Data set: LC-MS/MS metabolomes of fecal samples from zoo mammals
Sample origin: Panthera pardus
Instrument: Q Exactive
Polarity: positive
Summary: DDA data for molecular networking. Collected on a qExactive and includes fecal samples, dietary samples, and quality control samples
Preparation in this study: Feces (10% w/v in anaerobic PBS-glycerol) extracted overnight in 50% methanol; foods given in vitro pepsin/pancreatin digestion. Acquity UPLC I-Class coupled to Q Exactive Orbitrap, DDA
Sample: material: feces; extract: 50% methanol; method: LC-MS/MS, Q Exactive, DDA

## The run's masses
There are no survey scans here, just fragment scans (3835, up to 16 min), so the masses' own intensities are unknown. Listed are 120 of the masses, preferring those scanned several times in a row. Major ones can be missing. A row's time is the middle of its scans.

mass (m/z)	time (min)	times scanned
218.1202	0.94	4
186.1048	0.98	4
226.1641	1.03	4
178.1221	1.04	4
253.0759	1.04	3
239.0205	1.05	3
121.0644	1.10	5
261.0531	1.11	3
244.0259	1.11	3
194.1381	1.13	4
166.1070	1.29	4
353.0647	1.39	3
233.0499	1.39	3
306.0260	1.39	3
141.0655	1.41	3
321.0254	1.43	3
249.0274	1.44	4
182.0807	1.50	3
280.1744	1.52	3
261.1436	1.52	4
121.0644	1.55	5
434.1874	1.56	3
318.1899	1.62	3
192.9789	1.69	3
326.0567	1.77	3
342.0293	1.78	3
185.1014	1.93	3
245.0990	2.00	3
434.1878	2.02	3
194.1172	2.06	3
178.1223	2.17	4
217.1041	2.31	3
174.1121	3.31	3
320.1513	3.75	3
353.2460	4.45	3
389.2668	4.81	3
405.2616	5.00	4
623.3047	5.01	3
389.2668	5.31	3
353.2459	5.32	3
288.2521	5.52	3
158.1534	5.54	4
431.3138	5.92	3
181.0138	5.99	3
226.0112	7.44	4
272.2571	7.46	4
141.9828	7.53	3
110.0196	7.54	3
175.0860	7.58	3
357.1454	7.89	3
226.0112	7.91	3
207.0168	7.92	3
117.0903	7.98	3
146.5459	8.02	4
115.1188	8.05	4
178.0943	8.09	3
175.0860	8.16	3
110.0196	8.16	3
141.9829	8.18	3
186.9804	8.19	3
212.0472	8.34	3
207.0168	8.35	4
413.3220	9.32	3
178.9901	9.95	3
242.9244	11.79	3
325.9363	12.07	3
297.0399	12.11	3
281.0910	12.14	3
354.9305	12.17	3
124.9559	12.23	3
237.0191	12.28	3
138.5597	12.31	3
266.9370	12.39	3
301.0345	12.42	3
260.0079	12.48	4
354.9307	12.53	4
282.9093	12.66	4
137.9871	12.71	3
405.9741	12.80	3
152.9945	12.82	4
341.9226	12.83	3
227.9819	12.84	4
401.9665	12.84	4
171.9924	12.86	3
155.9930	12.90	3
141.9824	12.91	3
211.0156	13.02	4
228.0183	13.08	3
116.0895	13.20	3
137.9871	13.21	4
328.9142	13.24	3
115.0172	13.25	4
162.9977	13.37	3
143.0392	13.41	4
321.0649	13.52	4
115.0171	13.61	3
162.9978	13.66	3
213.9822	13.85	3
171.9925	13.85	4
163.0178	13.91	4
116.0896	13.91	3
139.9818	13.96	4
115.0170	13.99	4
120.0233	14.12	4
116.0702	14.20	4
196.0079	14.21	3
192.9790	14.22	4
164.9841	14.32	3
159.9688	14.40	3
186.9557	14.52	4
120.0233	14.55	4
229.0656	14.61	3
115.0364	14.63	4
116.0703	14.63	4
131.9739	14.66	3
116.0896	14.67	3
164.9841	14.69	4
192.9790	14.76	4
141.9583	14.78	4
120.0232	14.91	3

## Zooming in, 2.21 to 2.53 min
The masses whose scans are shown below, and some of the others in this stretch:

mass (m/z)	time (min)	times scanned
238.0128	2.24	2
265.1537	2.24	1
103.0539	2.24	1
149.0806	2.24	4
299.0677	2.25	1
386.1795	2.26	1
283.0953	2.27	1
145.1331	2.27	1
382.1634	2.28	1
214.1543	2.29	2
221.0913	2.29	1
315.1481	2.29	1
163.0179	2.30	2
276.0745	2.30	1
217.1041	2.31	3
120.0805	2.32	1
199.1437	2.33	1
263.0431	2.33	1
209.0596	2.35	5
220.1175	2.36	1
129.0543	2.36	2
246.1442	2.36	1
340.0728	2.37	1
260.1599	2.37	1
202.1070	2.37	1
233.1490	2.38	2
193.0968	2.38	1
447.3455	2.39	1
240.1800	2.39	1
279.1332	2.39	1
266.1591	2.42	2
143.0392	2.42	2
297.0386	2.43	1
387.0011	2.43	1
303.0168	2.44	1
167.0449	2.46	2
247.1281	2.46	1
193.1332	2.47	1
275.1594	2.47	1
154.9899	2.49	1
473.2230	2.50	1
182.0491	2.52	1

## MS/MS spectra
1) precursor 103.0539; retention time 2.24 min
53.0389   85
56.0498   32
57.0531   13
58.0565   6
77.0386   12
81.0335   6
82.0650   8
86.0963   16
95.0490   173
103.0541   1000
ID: Ion formula C8H7+; adduct and structure open. This scan alone may not settle the call.

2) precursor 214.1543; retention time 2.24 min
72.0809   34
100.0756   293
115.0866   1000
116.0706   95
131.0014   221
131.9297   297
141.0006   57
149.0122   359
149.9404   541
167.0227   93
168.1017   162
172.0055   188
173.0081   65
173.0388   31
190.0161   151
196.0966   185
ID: Ion formula probably C10H20N3O2+. Some main peaks are unassigned, so the spectrum may be mixed.

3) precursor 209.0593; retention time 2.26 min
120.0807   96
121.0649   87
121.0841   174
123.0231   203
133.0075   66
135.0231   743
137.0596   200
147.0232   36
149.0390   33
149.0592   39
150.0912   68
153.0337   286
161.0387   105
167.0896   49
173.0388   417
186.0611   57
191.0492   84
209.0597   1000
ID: Precursor loses H2O to 191.0492, 2 H2O to 173.0388. Small ions: 121.0649 C8H9O+. Candidate ion formulas, none certain: C14H9O2+ 0.89. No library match.

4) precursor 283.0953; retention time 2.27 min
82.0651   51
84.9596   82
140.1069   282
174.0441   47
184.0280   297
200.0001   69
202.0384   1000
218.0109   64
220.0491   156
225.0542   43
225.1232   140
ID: Likely calcium adduct ion: CaC11H19N2O4+. (p = 0.77)

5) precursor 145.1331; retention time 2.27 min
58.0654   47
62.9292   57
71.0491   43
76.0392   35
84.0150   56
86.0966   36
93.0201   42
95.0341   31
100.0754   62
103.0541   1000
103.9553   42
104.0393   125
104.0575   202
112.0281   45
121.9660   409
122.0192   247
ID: C7H17N2O+; most likely C7H16N2O as [M+H]+. No structure assigned. Some main peaks are unassigned, so the spectrum may be mixed.

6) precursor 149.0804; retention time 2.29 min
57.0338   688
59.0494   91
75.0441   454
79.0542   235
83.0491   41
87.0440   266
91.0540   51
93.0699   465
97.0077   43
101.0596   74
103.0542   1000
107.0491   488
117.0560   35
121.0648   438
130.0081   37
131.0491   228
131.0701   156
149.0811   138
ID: Ion formula probably C6H13O4+. Some main peaks are unassigned, so the spectrum may be mixed.

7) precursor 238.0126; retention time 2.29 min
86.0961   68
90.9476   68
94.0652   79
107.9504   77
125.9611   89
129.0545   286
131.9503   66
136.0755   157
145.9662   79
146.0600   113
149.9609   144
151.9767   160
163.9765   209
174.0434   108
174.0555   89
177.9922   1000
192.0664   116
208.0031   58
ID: Reads as inorganic or metal-containing ion. (p = 0.80)

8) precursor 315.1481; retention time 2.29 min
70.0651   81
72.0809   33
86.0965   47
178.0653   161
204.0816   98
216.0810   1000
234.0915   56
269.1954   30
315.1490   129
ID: Candidate ion formulas, none certain: C21H19N2O+ 0.89. If right, neutral C21H18N2O, [M+H]+. Under C21H19N2O+: assigned ions: 234.0915 C16H12NO+, 216.0810 C16H10N+, 204.0816 C15H10N+, 178.0653 C13H8N+, 70.0651 C4H8N+. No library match.

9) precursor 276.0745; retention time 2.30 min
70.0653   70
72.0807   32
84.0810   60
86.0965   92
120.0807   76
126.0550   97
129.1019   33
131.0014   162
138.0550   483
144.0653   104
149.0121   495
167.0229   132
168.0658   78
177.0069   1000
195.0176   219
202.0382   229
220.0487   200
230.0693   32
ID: Small ions: 168.0658 C8H10NO3+, 144.0653 C6H10NO3+, 138.0550 C7H8NO2+, 126.0550 C6H8NO2+, 120.0807 C8H10N+, 86.0965 C5H12N+, 84.0810 C5H10N+, 70.0653 C4H8N+. Candidate ion formulas, none certain: C7H20NO6P2+ 0.14. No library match.

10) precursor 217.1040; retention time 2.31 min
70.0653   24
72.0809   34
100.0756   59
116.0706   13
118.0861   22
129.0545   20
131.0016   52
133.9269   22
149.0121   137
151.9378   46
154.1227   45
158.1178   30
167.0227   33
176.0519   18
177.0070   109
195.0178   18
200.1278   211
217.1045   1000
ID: Small ions: 100.0756 C5H10NO+. Formula: undetermined. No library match.

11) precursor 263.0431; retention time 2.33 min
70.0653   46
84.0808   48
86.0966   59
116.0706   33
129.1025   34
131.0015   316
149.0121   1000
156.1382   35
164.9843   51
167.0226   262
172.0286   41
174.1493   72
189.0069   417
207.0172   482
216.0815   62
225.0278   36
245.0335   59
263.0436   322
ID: Reads as metal adduct ion. (p = 0.53)

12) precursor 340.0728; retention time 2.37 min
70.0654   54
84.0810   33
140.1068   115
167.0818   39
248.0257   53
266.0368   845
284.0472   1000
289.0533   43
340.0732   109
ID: Small ions: 70.0654 C4H8N+. Candidate ion formulas, none certain: C18H15NO4P+ 0.26. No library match.

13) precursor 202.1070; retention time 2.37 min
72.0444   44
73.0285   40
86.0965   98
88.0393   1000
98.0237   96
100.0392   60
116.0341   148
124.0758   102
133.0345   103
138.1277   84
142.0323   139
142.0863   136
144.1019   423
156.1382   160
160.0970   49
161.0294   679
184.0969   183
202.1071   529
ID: [M+H-H2O]+ of C9H17NO5; best candidate, uncertain: pantothenic acid, CC(C)(CO)C(O)C(=O)NCCC(=O)O. (p = 0.53).
Fragment ions:
- 202.1071 C9H16NO4+ (precursor)
- 184.0969 C9H14NO3+
- 160.0970 C7H14NO3+
- 144.1019 C7H14NO2+
- 142.0863 C7H12NO2+
- 124.0758 C7H10NO+
- 116.0341 C4H6NO3+
- 100.0392 C4H6NO2+
- 98.0237 C4H4NO2+
- 88.0393 C3H6NO2+
- 86.0965 C5H12N+
- 72.0444 C3H6NO+
Ranked candidates for C9H17NO5 [M+H-H2O]+:
- pantothenic acid, CC(C)(CO)C(O)C(=O)NCCC(=O)O 0.53
- none of these 0.47

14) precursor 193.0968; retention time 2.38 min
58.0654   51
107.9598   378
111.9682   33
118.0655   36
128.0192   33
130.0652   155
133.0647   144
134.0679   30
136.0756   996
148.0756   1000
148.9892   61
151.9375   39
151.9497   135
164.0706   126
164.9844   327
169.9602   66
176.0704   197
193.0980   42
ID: Ion formula C10H13N2O2+; adduct and structure open. (p = 0.97).
Fragment ions:
- 193.0980 C10H13N2O2+ (precursor)
- 176.0704 C10H10NO2+
- 164.0706 C9H10NO2+
- 148.0756 C9H10NO+
- 136.0756 C8H10NO+
- 133.0647 C9H9O+
- 130.0652 C9H8N+
- 58.0654 C3H8N+
Ranked candidates for C10H12N2O2 [M+H]+:
- N-[2-(3-aminopropanoyl)phenyl]formamide, NCCC(=O)c1ccccc1NC=O 0.44
- N-(2-acetylphenyl)-2-aminoacetamide, CC(=O)c1ccccc1NC(=O)CN 0.22
- none of these 0.34

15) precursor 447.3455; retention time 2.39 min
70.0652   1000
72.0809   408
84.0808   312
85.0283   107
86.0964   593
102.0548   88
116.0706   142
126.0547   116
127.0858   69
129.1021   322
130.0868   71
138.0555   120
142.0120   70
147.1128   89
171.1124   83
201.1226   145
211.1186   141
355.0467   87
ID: Small ions: 147.1128 C6H15N2O2+, 138.0555 C7H8NO2+, 129.1021 C6H13N2O+, 126.0547 C6H8NO2+, 116.0706 C5H10NO2+, 102.0548 C4H8NO2+, 86.0964 C5H12N+, 85.0283 C4H5O2+, 84.0808 C5H10N+, 72.0809 C4H10N+, 70.0652 C4H8N+. Often a marker: 86.0964 (leucine or isoleucine immonium), 84.0808 (lysine or pipecolate immonium), 70.0652 (proline immonium); isomers are possible. Formula: undetermined. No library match.

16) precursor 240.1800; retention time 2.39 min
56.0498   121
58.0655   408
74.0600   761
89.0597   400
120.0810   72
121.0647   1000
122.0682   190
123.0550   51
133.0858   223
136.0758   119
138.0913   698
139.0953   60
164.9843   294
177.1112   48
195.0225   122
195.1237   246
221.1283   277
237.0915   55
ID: Ion formula C10H26NO5+; adduct and structure open. (p = 0.95). Likely class: Organooxygen compounds. This scan alone may not settle the call.
Fragment ions:
- 177.1112 C8H17O4+
- 121.0647 C8H9O+
- 89.0597 C4H9O2+

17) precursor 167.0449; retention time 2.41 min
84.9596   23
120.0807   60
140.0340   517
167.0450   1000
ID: C7H7N2O3+; most likely C7H6N2O3 as [M+H]+. No structure assigned. (p = 0.96).
Fragment ions:
- 167.0450 C7H7N2O3+ (precursor)
- 140.0340 C6H6NO3+
Ranked candidates for C7H6N2O3 [M+H]+:
- 6-carbamoylpyridine-2-carboxylic acid, NC(=O)c1cccc(C(=O)O)n1 0.12
- 2-carbamoylpyridine-4-carboxylic acid, NC(=O)c1cc(C(=O)O)ccn1 0.08
- none of these 0.80

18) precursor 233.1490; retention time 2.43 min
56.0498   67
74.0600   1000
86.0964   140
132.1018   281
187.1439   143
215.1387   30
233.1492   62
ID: C10H21N2O4+; most likely C10H20N2O4 as [M+H]+. No structure assigned. (p = 0.99). Likely class: Carboxylic acids and derivatives.
Fragment ions:
- 233.1492 C10H21N2O4+ (precursor)
- 187.1439 C9H19N2O2+
- 132.1018 C6H14NO2+
- 86.0964 C5H12N+
- 74.0600 C3H8NO+
- 56.0498 C3H6N+

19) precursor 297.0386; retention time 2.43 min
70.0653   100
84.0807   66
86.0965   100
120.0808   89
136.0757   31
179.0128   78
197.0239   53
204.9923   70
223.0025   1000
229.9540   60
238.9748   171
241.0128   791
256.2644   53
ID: Small ions: 120.0808 C8H10N+, 86.0965 C5H12N+, 84.0807 C5H10N+, 70.0653 C4H8N+. Candidate ion formulas, none certain: C8H15N2O6P2+ 0.10. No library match.

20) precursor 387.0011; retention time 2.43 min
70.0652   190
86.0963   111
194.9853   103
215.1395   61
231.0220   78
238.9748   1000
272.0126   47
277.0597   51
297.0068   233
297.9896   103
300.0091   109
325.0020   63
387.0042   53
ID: Small ions: 86.0963 C5H12N+, 70.0652 C4H8N+. Often a marker: 70.0652 (proline immonium); isomers are possible. Formula: undetermined. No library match.

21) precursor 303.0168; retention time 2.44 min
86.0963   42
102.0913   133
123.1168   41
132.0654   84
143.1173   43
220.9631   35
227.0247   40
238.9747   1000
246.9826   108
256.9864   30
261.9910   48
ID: Small ions: 102.0913 C5H12NO+. Formula: undetermined. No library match.

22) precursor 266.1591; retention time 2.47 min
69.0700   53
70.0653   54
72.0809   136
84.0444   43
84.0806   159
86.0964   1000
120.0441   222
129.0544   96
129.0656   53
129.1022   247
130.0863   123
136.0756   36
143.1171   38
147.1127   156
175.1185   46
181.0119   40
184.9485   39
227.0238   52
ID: Ion formula probably C11H24NO6+. This ion alone may not settle the call. (p = 0.72).
Fragment ions:
- 130.0863 C6H12NO2+
- 129.0544 C6H9O3+
- 120.0441 C7H6NO+
- 86.0964 C5H12N+
- 84.0806 C5H10N+
- 84.0444 C4H6NO+
- 72.0809 C4H10N+
- 70.0653 C4H8N+
- 69.0700 C5H9+

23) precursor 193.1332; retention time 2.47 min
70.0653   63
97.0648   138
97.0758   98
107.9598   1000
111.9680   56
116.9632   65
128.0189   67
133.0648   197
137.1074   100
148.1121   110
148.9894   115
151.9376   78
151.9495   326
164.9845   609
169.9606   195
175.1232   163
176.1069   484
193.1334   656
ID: Ion formula probably C11H17N2O+. Some main peaks are unassigned, so the spectrum may be mixed.

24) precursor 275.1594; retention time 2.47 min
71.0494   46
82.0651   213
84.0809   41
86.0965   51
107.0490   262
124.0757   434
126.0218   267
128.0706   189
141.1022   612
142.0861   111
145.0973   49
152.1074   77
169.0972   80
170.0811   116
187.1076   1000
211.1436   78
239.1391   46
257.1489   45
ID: C12H23N2O5+; most likely C12H22N2O5 as [M+H]+. No structure assigned. (p = 0.97). Likely class: Carboxylic acids and derivatives.
Fragment ions:
- 257.1489 C12H21N2O4+
- 239.1391 C12H19N2O3+
- 211.1436 C11H19N2O2+
- 187.1076 C8H15N2O3+
- 170.0811 C8H12NO3+
- 169.0972 C8H13N2O2+
- 152.1074 C9H14NO+
- 145.0973 C6H13N2O2+
- 142.0861 C7H12NO2+
- 141.1022 C7H13N2O+
- 128.0706 C6H10NO2+
- 124.0757 C7H10NO+
- 107.0490 C7H7O+
- 86.0965 C5H12N+
- 84.0809 C5H10N+
- 82.0651 C5H8N+
- 71.0494 C4H7O+

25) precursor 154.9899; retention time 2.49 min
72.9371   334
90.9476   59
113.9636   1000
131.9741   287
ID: Reads as inorganic or metal-containing ion. (p = 0.80)

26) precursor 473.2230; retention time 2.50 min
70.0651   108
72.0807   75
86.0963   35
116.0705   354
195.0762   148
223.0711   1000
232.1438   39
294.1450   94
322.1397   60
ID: C20H33N4O9+; most likely C20H32N4O9 as [M+H]+. No structure assigned. This scan alone may not settle the call. (p = 0.79).
Fragment ions:
- 322.1397 C15H20N3O5+
- 294.1450 C14H20N3O4+
- 223.0711 C10H11N2O4+
- 195.0762 C9H11N2O3+
- 116.0705 C5H10NO2+
- 72.0807 C4H10N+
- 70.0651 C4H8N+
Ranked candidates for C20H32N4O9 [M+H]+:
- CCC(C)C(N)C(=O)N1CCCC1C(=O)NC(CC(=O)O)C(=O)NC(CCC(=O)O)C(=O)O (in silico) 0.06
- CC(C)CC(N)C(=O)N1CCCC1C(=O)NC(CC(=O)O)C(=O)NC(CCC(=O)O)C(=O)O (in silico) 0.05
- none of these 0.89

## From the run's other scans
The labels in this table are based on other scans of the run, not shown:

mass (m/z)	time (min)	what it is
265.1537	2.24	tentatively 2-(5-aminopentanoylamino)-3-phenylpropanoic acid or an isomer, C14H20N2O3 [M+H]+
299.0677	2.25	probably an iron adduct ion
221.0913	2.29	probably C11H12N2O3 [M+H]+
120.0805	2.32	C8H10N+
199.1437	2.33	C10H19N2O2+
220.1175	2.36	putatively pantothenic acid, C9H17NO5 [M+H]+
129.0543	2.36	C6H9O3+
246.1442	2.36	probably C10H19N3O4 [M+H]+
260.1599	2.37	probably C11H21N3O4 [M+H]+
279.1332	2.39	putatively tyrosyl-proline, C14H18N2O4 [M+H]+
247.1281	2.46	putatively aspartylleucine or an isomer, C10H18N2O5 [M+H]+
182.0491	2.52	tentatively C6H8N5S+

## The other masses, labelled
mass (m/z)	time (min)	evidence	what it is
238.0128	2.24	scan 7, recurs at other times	probably an inorganic or metal-containing ion (perhaps background, or a peak's tail)
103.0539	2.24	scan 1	probably C8H7+
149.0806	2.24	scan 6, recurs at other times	tentatively C6H13O4+ (the spectrum may be mixed) (perhaps background, or a peak's tail)
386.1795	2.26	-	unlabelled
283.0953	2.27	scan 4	probably a calcium adduct ion
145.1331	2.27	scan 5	probably C7H16N2O [M+H]+ (the spectrum may be mixed)
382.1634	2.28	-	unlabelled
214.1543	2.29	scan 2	tentatively C10H20N3O2+ (the spectrum may be mixed)
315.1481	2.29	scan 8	unlabelled
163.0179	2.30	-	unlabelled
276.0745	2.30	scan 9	unlabelled
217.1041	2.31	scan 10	unlabelled
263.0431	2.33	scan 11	probably a metal adduct ion
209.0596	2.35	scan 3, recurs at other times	unlabelled (perhaps background, or a peak's tail)
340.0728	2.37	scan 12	unlabelled
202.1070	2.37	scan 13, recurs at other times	tentatively pantothenic acid, C9H17NO5 [M+H-H2O]+ (perhaps background, or a peak's tail)
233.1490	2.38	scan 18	probably C10H20N2O4 [M+H]+
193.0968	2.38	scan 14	C10H13N2O2+
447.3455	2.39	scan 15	unlabelled
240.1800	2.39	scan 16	probably C10H26NO5+
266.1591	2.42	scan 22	tentatively C11H24NO6+
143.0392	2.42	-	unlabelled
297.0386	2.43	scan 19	unlabelled
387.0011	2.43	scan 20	unlabelled
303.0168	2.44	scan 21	unlabelled
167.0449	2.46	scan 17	probably C7H6N2O3 [M+H]+
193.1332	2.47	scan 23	tentatively C11H17N2O+ (the spectrum may be mixed)
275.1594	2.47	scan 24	probably C12H22N2O5 [M+H]+
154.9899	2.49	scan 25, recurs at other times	probably an inorganic or metal-containing ion (perhaps background, or a peak's tail)
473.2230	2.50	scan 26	probably C20H32N4O9 [M+H]+